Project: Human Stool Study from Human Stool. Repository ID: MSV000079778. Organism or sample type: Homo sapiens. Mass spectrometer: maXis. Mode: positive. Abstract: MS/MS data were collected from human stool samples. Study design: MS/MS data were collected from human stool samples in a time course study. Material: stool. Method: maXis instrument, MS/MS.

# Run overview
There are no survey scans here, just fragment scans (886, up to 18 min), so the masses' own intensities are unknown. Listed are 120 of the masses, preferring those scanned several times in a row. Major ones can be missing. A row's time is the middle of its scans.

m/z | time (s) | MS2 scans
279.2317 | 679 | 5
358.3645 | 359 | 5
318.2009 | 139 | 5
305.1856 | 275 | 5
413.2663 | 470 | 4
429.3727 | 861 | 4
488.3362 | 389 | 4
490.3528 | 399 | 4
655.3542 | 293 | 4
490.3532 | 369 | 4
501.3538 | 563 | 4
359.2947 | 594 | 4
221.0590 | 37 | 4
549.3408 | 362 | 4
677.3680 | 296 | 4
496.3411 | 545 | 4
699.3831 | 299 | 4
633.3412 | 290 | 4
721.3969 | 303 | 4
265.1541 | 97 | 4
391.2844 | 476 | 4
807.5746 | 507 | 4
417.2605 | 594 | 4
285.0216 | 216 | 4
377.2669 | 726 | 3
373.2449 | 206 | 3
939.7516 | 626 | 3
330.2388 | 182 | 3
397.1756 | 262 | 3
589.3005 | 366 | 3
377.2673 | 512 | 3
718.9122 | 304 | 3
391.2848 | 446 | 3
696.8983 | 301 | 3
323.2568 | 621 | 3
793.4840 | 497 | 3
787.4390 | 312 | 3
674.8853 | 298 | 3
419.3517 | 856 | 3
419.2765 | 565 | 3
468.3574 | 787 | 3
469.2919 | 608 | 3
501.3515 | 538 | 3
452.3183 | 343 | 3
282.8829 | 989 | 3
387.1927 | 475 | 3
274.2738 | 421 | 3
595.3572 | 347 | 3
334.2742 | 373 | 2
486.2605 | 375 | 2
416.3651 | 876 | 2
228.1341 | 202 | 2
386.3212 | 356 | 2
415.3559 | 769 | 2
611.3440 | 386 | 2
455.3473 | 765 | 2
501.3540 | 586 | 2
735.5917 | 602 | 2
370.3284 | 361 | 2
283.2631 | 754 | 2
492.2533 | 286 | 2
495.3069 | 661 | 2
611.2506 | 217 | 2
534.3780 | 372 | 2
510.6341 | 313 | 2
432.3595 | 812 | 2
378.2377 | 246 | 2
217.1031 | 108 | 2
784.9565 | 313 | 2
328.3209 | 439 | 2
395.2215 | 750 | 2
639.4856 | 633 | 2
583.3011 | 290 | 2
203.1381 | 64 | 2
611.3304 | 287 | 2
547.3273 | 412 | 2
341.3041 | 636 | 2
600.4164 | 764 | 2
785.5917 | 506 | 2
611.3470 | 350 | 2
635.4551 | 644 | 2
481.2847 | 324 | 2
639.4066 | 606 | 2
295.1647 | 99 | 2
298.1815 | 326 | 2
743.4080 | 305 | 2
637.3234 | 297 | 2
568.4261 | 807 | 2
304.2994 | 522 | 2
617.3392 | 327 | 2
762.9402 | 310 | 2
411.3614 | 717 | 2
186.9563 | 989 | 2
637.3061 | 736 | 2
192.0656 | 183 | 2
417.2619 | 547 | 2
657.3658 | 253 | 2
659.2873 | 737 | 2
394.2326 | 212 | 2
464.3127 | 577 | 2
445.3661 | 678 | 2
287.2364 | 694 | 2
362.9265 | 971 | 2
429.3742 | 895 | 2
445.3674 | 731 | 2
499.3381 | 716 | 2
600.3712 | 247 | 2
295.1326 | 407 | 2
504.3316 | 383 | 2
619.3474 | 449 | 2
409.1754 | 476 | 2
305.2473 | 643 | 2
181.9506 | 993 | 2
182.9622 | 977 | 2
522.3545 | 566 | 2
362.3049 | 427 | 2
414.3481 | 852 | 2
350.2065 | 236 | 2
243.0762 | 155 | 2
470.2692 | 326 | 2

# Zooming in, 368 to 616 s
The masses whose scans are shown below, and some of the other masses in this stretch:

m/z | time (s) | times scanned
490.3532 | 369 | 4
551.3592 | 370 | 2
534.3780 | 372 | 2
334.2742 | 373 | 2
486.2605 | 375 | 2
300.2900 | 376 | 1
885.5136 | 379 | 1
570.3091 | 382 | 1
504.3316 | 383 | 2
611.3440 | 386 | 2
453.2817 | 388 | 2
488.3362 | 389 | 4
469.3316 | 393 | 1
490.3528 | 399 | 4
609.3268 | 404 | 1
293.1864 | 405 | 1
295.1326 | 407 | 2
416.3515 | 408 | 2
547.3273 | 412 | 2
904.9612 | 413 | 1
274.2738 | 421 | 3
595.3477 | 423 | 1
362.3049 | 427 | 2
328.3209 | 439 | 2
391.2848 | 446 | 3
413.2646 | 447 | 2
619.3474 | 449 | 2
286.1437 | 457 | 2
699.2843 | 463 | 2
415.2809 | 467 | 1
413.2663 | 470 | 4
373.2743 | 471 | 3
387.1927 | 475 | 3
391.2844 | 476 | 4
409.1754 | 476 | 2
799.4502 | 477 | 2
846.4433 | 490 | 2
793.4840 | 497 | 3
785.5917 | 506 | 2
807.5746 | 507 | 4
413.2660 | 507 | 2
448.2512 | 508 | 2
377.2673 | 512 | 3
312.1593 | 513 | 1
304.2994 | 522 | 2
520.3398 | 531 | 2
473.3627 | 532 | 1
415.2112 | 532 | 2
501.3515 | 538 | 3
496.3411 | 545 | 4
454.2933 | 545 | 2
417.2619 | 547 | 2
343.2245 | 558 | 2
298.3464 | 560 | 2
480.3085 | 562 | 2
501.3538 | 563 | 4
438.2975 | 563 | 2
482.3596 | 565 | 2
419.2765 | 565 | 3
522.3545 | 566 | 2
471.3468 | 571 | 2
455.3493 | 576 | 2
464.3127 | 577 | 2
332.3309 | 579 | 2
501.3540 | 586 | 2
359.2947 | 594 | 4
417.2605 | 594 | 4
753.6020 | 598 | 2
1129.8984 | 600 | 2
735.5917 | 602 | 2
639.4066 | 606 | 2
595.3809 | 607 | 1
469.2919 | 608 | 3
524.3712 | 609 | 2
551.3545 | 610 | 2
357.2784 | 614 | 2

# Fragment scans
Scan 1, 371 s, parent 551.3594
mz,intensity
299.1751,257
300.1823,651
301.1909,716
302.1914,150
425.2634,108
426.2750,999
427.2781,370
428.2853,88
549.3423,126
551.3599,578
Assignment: Best ion formula, uncertain: C32H47N4O4+. Confidence 0.50.
Fragment ions:
- 551.3599 precursor
- 426.2750 C25H36N3O3+
- 301.1909 C18H25N2O2+
- 300.1823 C18H24N2O2+•
- 299.1751 C18H23N2O2+

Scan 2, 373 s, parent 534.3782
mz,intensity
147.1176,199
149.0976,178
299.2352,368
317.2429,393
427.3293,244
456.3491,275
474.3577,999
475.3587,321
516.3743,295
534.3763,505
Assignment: Best ion formula, uncertain: C31H52NO6+.

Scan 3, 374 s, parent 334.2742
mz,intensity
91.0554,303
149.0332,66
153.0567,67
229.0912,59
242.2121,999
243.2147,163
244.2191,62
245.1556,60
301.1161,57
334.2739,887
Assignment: Likely formula C21H35NO2 ([M+H]+, ion C21H36NO2+). Confidence 0.81.
Fragment ions:
- 334.2739 precursor
- 242.2121 C14H28NO2+ (C7H8 lost)
- 91.0554 C7H7+

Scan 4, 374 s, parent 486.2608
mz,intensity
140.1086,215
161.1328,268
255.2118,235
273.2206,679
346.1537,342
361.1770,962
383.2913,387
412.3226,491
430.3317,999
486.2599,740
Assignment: Best ion formula, uncertain: C26H36N3O6+. A better scan would help confirm this. Confidence 0.74.
Fragment ions:
- 486.2599 precursor
- 361.1770 C19H25N2O5+
- 346.1537 C18H22N2O5+•
- 273.2206 C19H29O+
- 255.2118 C19H27+
- 161.1328 C12H17+

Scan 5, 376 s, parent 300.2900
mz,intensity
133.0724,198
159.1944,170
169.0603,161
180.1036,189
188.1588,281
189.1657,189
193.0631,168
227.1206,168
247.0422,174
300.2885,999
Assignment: Best ion formula, uncertain: C18H38NO2+. Some main peaks are unassigned, so the spectrum may be mixed.

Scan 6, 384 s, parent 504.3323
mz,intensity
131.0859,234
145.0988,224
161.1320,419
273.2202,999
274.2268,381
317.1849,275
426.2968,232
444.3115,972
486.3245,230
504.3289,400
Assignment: Best ion formula, uncertain: C29H46NO6+. Confidence 0.85.
Fragment ions:
- 504.3289 precursor
- 486.3245 C29H44NO5+ (H2O lost)
- 444.3115 C27H42NO4+ (C2H4O2 lost)
- 426.2968 C24H42O6+•
- 273.2202 C19H29O+
- 161.1320 C12H17+
- 131.0859 C10H11+

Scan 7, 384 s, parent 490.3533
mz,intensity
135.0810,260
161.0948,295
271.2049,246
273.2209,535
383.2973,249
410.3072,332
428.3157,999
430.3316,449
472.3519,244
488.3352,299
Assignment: Likely formula C29H47NO5 ([M+H]+, ion C29H48NO5+).

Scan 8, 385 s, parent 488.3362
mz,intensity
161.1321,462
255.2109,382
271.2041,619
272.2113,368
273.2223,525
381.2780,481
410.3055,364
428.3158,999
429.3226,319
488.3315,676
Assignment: Losses from the precursor: C2H4O2 to 428.3158.

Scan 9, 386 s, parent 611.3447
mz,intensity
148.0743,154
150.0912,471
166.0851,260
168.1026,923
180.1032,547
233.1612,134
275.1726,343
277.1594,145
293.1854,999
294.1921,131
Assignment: Likely formula C33H46N4O7 ([M+H]+, ion C33H47N4O7+). Confidence 0.80. Likely class: Tetrapyrroles and derivatives.
Fragment ions:
- 294.1921 C13H28NO6+
- 293.1854 C16H25N2O3+
- 277.1594 C20H21O+
- 275.1726 C11H23N4O4+
- 233.1612 C9H21N4O3+
- 180.1032 C10H14NO2+
- 168.1026 C9H14NO2+
- 166.0851 C7H10N4O+•
- 150.0912 C9H12NO+

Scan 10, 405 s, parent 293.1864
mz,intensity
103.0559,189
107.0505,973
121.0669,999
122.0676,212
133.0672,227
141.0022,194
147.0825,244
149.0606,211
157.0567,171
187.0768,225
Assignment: Likely formula C16H24N2O3 ([M+H]+, ion C16H25N2O3+). Some main peaks are unassigned, so the spectrum may be mixed.

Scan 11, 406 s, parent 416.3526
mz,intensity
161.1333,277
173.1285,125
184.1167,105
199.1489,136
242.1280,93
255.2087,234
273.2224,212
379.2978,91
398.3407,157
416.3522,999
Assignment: [M+H]+ of C27H45NO2; best candidate, uncertain: Tomatidine, CC1CCC2(NC1)OC1CC3C4CCC5CC(O)CCC5(C)C4CCC3(C)C1C2C.

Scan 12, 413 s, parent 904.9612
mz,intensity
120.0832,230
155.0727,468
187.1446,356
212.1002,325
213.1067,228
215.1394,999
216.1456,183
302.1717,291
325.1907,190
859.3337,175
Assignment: Unknown.

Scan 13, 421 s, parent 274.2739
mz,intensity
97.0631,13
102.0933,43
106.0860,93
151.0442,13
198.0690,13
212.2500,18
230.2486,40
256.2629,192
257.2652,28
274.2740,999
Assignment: The ion is C16H36NO2+. Confidence 0.97.
Possible structures (probability):
- Palmitic acid, CCCCCCCCCCCCCCCC(=O)O as [M+NH4]+ (24%)
- Lauryldiethanolamine, CCCCCCCCCCCCN(CCO)CCO as [M+H]+ (6%)
- something else (70%)
Fragment ions:
- 274.2740 precursor
- 256.2629 C16H34NO+ (H2O lost)
- 230.2486 C14H32NO+ (C2H4O lost)
- 106.0860 C4H12NO2+

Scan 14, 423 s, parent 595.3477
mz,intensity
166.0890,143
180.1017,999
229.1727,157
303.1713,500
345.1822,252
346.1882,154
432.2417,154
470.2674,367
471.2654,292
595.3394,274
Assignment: Best ion formula, uncertain: C33H47N4O6+. Confidence 0.53. Likely class: Tetrapyrroles and derivatives.
Fragment ions:
- 471.2654 C30H35N2O3+
- 346.1882 C19H26N2O4+•
- 345.1822 C19H25N2O4+
- 303.1713 C17H23N2O3+
- 180.1017 C10H14NO2+

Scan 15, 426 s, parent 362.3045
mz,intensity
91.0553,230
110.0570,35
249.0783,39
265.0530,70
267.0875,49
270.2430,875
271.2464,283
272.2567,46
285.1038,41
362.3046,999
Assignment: The ion is C23H40NO2+. Confidence 0.98.
Fragment ions:
- 362.3046 precursor
- 272.2567 C16H34NO2+ (C7H6 lost)
- 270.2430 C16H32NO2+ (C7H8 lost)
- 91.0553 C7H7+

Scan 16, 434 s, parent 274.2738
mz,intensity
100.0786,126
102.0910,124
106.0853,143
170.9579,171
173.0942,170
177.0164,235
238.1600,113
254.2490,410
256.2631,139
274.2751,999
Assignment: The ion is C16H36NO2+.

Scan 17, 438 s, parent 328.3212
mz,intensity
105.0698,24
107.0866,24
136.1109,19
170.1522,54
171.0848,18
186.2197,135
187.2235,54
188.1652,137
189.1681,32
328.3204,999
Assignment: The ion is C20H42NO2+.

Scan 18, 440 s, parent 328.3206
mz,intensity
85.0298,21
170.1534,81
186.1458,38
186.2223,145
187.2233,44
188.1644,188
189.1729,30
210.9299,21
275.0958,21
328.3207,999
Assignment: The ion is C20H42NO2+. Confidence 0.98.
Fragment ions:
- 328.3207 precursor
- 188.1644 C10H22NO2+
- 186.2223 C12H28N+
- 170.1534 C10H20NO+

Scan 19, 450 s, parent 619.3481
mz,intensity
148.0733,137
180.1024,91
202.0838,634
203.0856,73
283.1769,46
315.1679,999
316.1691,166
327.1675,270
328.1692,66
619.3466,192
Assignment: Likely Stercobilinogen, CCC1C(=O)NC(Cc2[nH]c(Cc3[nH]c(CC4NC(=O)C(C)C4CC)c(C)c3CCC(=O)O)c(CCC(=O)O)c2C)C1C (C33H48N4O6, [M+Na]+). Confidence 0.75.
Possible structures for C33H48N4O6 [M+Na]+ (probability):
- Stercobilinogen, CCC1C(=O)NC(Cc2[nH]c(Cc3[nH]c(CC4NC(=O)C(C)C4CC)c(C)c3CCC(=O)O)c(CCC(=O)O)c2C)C1C (75%)
- something else (25%)
Fragment ions:
- 619.3466 precursor
- 180.1024 C10H14NO2+
- 148.0733 C7H11NNaO+

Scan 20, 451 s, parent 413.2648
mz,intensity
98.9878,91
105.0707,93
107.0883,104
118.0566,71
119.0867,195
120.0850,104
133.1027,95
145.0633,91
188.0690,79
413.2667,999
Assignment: Best ion formula, uncertain: C24H38NaO4+. A better scan would help confirm this.

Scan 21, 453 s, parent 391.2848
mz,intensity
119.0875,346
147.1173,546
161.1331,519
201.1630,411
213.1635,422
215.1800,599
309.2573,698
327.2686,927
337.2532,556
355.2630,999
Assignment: [M+H]+ of 12-Ketolithocholic acid (C24H38O4); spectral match. CC(CCC(=O)O)C1CCC2C3CCC4CC(O)CCC4(C)C3CC(=O)C12C. Compound class: Steroids and steroid derivatives.
Fragment ions:
- 355.2630 C24H35O2+ (2 H2O lost)
- 337.2532 C24H33O+ (3 H2O lost)
- 327.2686 C23H35O+ (CH2O2 + H2O lost)
- 309.2573 C23H33+
- 215.1800 C16H23+
- 213.1635 C16H21+
- 201.1630 C15H21+
- 161.1331 C12H17+
- 147.1173 C11H15+

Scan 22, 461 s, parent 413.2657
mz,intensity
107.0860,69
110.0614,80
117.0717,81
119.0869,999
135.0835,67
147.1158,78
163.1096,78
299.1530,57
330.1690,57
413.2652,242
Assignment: Best ion formula, uncertain: C24H38NaO4+. A better scan would help confirm this.

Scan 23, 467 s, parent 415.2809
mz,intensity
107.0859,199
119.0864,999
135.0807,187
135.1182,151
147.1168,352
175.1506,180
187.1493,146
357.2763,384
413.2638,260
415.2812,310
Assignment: Likely formula C24H40O4 ([M+Na]+, ion C24H40NaO4+). Confidence 1.00. Likely class: Steroids and steroid derivatives.
Fragment ions:
- 415.2812 precursor
- 187.1493 C14H19+
- 147.1168 C11H15+
- 135.1182 C10H15+
- 135.0807 C9H11O+
- 119.0864 C9H11+
- 107.0859 C8H11+

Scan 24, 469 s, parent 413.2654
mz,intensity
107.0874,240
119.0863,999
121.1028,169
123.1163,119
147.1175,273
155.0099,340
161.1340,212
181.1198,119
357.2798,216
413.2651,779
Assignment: Likely 7alpha-hydroxy-3-oxo-5beta-cholan-24-oate, CC(CCC(=O)O)C1CCC2C3C(O)CC4CC(=O)CCC4(C)C3CCC12C or a close isomer (C24H38O4, [M+Na]+). Confidence 0.82.
Possible structures for C24H38O4 [M+Na]+ (probability):
- 7alpha-hydroxy-3-oxo-5beta-cholan-24-oate, CC(CCC(=O)O)C1CCC2C3C(O)CC4CC(=O)CCC4(C)C3CCC12C (38%)
- CC(CCC(=O)O)C1CCC2C3CC(=O)C4CC(O)CCC4(C)C3CCC12C (22%)
- Apocholic acid, CC(CCC(=O)O)C1CCC2=C3CCC4CC(O)CCC4(C)C3CC(O)C21C (20%)
- 3beta,19-Dihydroxychol-5-en-24-oic Acid, CC(CCC(=O)O)C1CCC2C3CC=C4CC(O)CCC4(CO)C3CCC12C (7%)
- something else (13%)
Fragment ions:
- 413.2651 precursor
- 181.1198 C9H18NaO2+
- 147.1175 C11H15+
- 123.1163 C9H15+
- 119.0863 C9H11+

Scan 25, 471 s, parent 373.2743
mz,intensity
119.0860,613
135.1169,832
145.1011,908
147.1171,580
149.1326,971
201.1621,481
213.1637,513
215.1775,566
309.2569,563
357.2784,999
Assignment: The ion is C24H37O3+. Confidence 1.00. Likely class: Steroids and steroid derivatives.
Fragment ions:
- 309.2569 C23H33+ (CH2O2 + H2O lost)
- 213.1637 C16H21+
- 149.1326 C11H17+
- 147.1171 C11H15+
- 145.1011 C11H13+
- 135.1169 C10H15+
- 119.0860 C9H11+

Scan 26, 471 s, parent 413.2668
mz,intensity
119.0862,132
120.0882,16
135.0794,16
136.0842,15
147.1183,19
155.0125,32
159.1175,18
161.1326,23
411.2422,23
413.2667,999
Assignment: Best ion formula, uncertain: C24H38NaO4+. A better scan would help confirm this. Confidence 0.83.
Fragment ions:
- 413.2667 precursor
- 161.1326 C12H17+
- 159.1175 C12H15+
- 135.0794 C9H11O+
- 119.0862 C9H11+

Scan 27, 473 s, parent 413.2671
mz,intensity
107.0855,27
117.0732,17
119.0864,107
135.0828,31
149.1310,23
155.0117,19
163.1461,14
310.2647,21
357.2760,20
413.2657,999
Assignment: Best ion formula, uncertain: C24H38NaO4+. A better scan would help confirm this. Confidence 0.83.
Fragment ions:
- 413.2657 precursor
- 357.2760 C22H38NaO2+ (C2O2 lost)
- 119.0864 C9H11+
- 107.0855 C8H11+

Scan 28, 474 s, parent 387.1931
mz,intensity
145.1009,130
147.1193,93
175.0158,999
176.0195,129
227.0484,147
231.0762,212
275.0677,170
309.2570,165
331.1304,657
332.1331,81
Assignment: Best ion formula, uncertain: C19H32O6P+. Confidence 0.66.
Possible structures for C19H31O6P [M+H]+ (probability):
- CC(C)(C)c1ccc(OP2(=O)OCC(CO)(CO)CO2)c(C(C)(C)C)c1 (in silico) (18%)
- something else (82%)
Fragment ions:
- 331.1304 C15H24O6P+ (C4H8 lost)
- 275.0677 C11H16O6P+
- 227.0484 C10H12O4P+
- 175.0158 C6H8O4P+
- 145.1009 C11H13+

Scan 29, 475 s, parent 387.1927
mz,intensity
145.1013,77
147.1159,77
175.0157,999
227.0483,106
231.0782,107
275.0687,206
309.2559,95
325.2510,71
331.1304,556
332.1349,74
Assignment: Best ion formula, uncertain: C19H32O6P+. Confidence 0.66.
Possible structures for C19H31O6P [M+H]+ (probability):
- CC(C)(C)c1ccc(OP2(=O)OCC(CO)(CO)CO2)c(C(C)(C)C)c1 (in silico) (18%)
- something else (82%)
Fragment ions:
- 331.1304 C15H24O6P+ (C4H8 lost)
- 275.0687 C11H16O6P+
- 231.0782 C10H16O4P+
- 227.0483 C10H12O4P+
- 175.0157 C6H8O4P+
- 147.1159 C11H15+
- 145.1013 C11H13+

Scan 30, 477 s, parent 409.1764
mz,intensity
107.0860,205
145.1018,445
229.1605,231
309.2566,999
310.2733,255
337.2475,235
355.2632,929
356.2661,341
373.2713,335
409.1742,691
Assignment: Small ions: 145.1018 C11H13+, 107.0860 C8H11+.

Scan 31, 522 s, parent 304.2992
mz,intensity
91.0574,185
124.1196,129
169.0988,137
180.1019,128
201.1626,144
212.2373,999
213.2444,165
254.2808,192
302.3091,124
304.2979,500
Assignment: The ion is C21H38N+. Confidence 0.99. Likely class: Benzene and substituted derivatives.
Fragment ions:
- 304.2979 precursor
- 212.2373 C14H30N+ (C7H8 lost)

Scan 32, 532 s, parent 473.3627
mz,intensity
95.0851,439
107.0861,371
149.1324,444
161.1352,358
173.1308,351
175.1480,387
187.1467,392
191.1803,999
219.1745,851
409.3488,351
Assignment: The ion is C30H49O4+. Confidence 1.00. Likely class: Prenol lipids.
Fragment ions:
- 409.3488 C29H45O+ (CH2O2 + H2O lost)
- 219.1745 C15H23O+
- 191.1803 C14H23+
- 175.1480 C13H19+
- 149.1324 C11H17+
- 107.0861 C8H11+
- 95.0851 C7H11+

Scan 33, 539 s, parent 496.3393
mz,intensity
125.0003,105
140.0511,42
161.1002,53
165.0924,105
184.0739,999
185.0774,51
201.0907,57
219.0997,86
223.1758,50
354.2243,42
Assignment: The ion is C24H51NO7P+. Confidence 0.99.
Fragment ions:
- 201.0907 C13H13O2+
- 184.0739 C5H15NO4P+
- 165.0924 C10H13O2+
- 125.0003 C2H6O4P+

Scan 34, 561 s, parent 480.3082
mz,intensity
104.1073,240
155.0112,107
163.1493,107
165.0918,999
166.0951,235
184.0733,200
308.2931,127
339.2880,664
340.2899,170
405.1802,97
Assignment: Best ion formula, uncertain: C23H47NO7P+. Confidence 0.55. Likely class: Glycerophospholipids.
Fragment ions:
- 339.2880 C21H39O3+
- 308.2931 C20H38NO+
- 184.0733 C5H15NO4P+
- 165.0918 C10H13O2+
- 163.1493 C12H19+
- 155.0112 C3H8O5P+
- 104.1073 C5H14NO+

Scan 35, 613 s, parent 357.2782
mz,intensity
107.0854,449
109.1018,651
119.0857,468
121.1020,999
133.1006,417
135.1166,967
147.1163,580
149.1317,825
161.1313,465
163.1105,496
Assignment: The ion is C24H37O2+. Confidence 0.99. Likely class: Steroids and steroid derivatives.
Fragment ions:
- 161.1313 C12H17+
- 149.1317 C11H17+
- 147.1163 C11H15+
- 135.1166 C10H15+
- 133.1006 C10H13+
- 121.1020 C9H13+
- 119.0857 C9H11+
- 109.1018 C8H13+
- 107.0854 C8H11+

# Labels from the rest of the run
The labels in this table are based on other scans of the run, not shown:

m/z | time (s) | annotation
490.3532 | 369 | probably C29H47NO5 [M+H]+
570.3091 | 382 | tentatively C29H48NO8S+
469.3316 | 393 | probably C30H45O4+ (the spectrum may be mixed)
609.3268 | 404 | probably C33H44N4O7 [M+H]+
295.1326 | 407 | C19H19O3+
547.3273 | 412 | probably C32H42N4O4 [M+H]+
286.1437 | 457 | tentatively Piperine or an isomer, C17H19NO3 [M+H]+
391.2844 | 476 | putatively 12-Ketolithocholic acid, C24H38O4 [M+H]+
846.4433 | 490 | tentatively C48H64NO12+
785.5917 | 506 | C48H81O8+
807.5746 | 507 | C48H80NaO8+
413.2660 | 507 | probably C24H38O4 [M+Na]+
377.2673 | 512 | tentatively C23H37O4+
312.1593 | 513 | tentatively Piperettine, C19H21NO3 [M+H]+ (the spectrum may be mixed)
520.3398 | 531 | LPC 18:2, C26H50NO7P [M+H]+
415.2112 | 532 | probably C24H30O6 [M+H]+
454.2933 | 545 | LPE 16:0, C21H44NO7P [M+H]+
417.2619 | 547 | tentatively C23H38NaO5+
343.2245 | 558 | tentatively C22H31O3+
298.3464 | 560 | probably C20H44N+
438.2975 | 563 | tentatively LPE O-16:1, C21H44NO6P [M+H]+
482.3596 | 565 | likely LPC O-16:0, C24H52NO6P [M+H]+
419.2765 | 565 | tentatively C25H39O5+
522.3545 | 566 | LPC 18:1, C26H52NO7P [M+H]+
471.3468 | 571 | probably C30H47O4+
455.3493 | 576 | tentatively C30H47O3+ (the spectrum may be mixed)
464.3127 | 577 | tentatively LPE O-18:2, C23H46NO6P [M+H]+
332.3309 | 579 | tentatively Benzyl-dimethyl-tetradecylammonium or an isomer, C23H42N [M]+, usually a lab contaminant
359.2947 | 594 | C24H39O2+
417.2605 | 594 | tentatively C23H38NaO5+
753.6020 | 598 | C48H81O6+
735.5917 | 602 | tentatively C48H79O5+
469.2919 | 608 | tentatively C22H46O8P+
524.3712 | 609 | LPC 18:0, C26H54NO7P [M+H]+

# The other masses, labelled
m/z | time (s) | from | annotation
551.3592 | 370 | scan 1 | tentatively C32H47N4O4+
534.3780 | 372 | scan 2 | tentatively C31H52NO6+
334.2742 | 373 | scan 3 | probably C21H35NO2 [M+H]+
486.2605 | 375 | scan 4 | tentatively C26H36N3O6+
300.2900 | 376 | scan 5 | tentatively C18H38NO2+ (the spectrum may be mixed)
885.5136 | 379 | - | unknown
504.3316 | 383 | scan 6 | tentatively C29H46NO6+
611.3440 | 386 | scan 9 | probably C33H46N4O7 [M+H]+
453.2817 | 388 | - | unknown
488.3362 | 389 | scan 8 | unknown
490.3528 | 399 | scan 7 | probably C29H47NO5 [M+H]+
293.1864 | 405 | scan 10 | probably C16H24N2O3 [M+H]+ (the spectrum may be mixed)
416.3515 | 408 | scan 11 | tentatively Tomatidine, C27H45NO2 [M+H]+
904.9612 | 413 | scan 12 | unknown
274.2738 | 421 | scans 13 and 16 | C16H36NO2+
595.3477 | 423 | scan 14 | tentatively C33H47N4O6+
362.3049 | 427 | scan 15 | C23H40NO2+
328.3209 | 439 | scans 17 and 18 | probably C20H42NO2+
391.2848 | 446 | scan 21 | putatively 12-Ketolithocholic acid, C24H38O4 [M+H]+
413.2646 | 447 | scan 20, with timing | probably [M+Na]+ of the molecule that gives 391.2848 (putatively 12-Ketolithocholic acid)
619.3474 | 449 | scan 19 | likely Stercobilinogen, C33H48N4O6 [M+Na]+
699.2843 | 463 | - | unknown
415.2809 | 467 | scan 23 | probably C24H40O4 [M+Na]+
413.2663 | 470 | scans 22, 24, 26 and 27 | likely 7alpha-hydroxy-3-oxo-5beta-cholan-24-oate or an isomer, C24H38O4 [M+Na]+
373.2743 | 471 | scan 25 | C24H37O3+
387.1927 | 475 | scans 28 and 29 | tentatively C19H32O6P+
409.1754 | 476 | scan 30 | unknown
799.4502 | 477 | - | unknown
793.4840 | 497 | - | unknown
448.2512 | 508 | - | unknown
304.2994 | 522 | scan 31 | C21H38N+
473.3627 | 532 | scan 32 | C30H49O4+
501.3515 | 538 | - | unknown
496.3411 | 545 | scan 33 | C24H51NO7P+
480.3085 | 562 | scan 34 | tentatively C23H47NO7P+
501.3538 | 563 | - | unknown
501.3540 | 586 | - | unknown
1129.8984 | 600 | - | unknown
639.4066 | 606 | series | likely an ethoxylated polymer, in a series with steps of C2H4O
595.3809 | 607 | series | likely an ethoxylated polymer, in a series with steps of C2H4O
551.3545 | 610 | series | likely an ethoxylated polymer, in a series with steps of C2H4O
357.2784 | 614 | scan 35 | C24H37O2+

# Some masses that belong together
- At 446 s, 2 masses probably come from one molecule, putatively 12-Ketolithocholic acid (C24H38O4): 391.2848 [M+H]+ and 413.2646 [M+Na]+.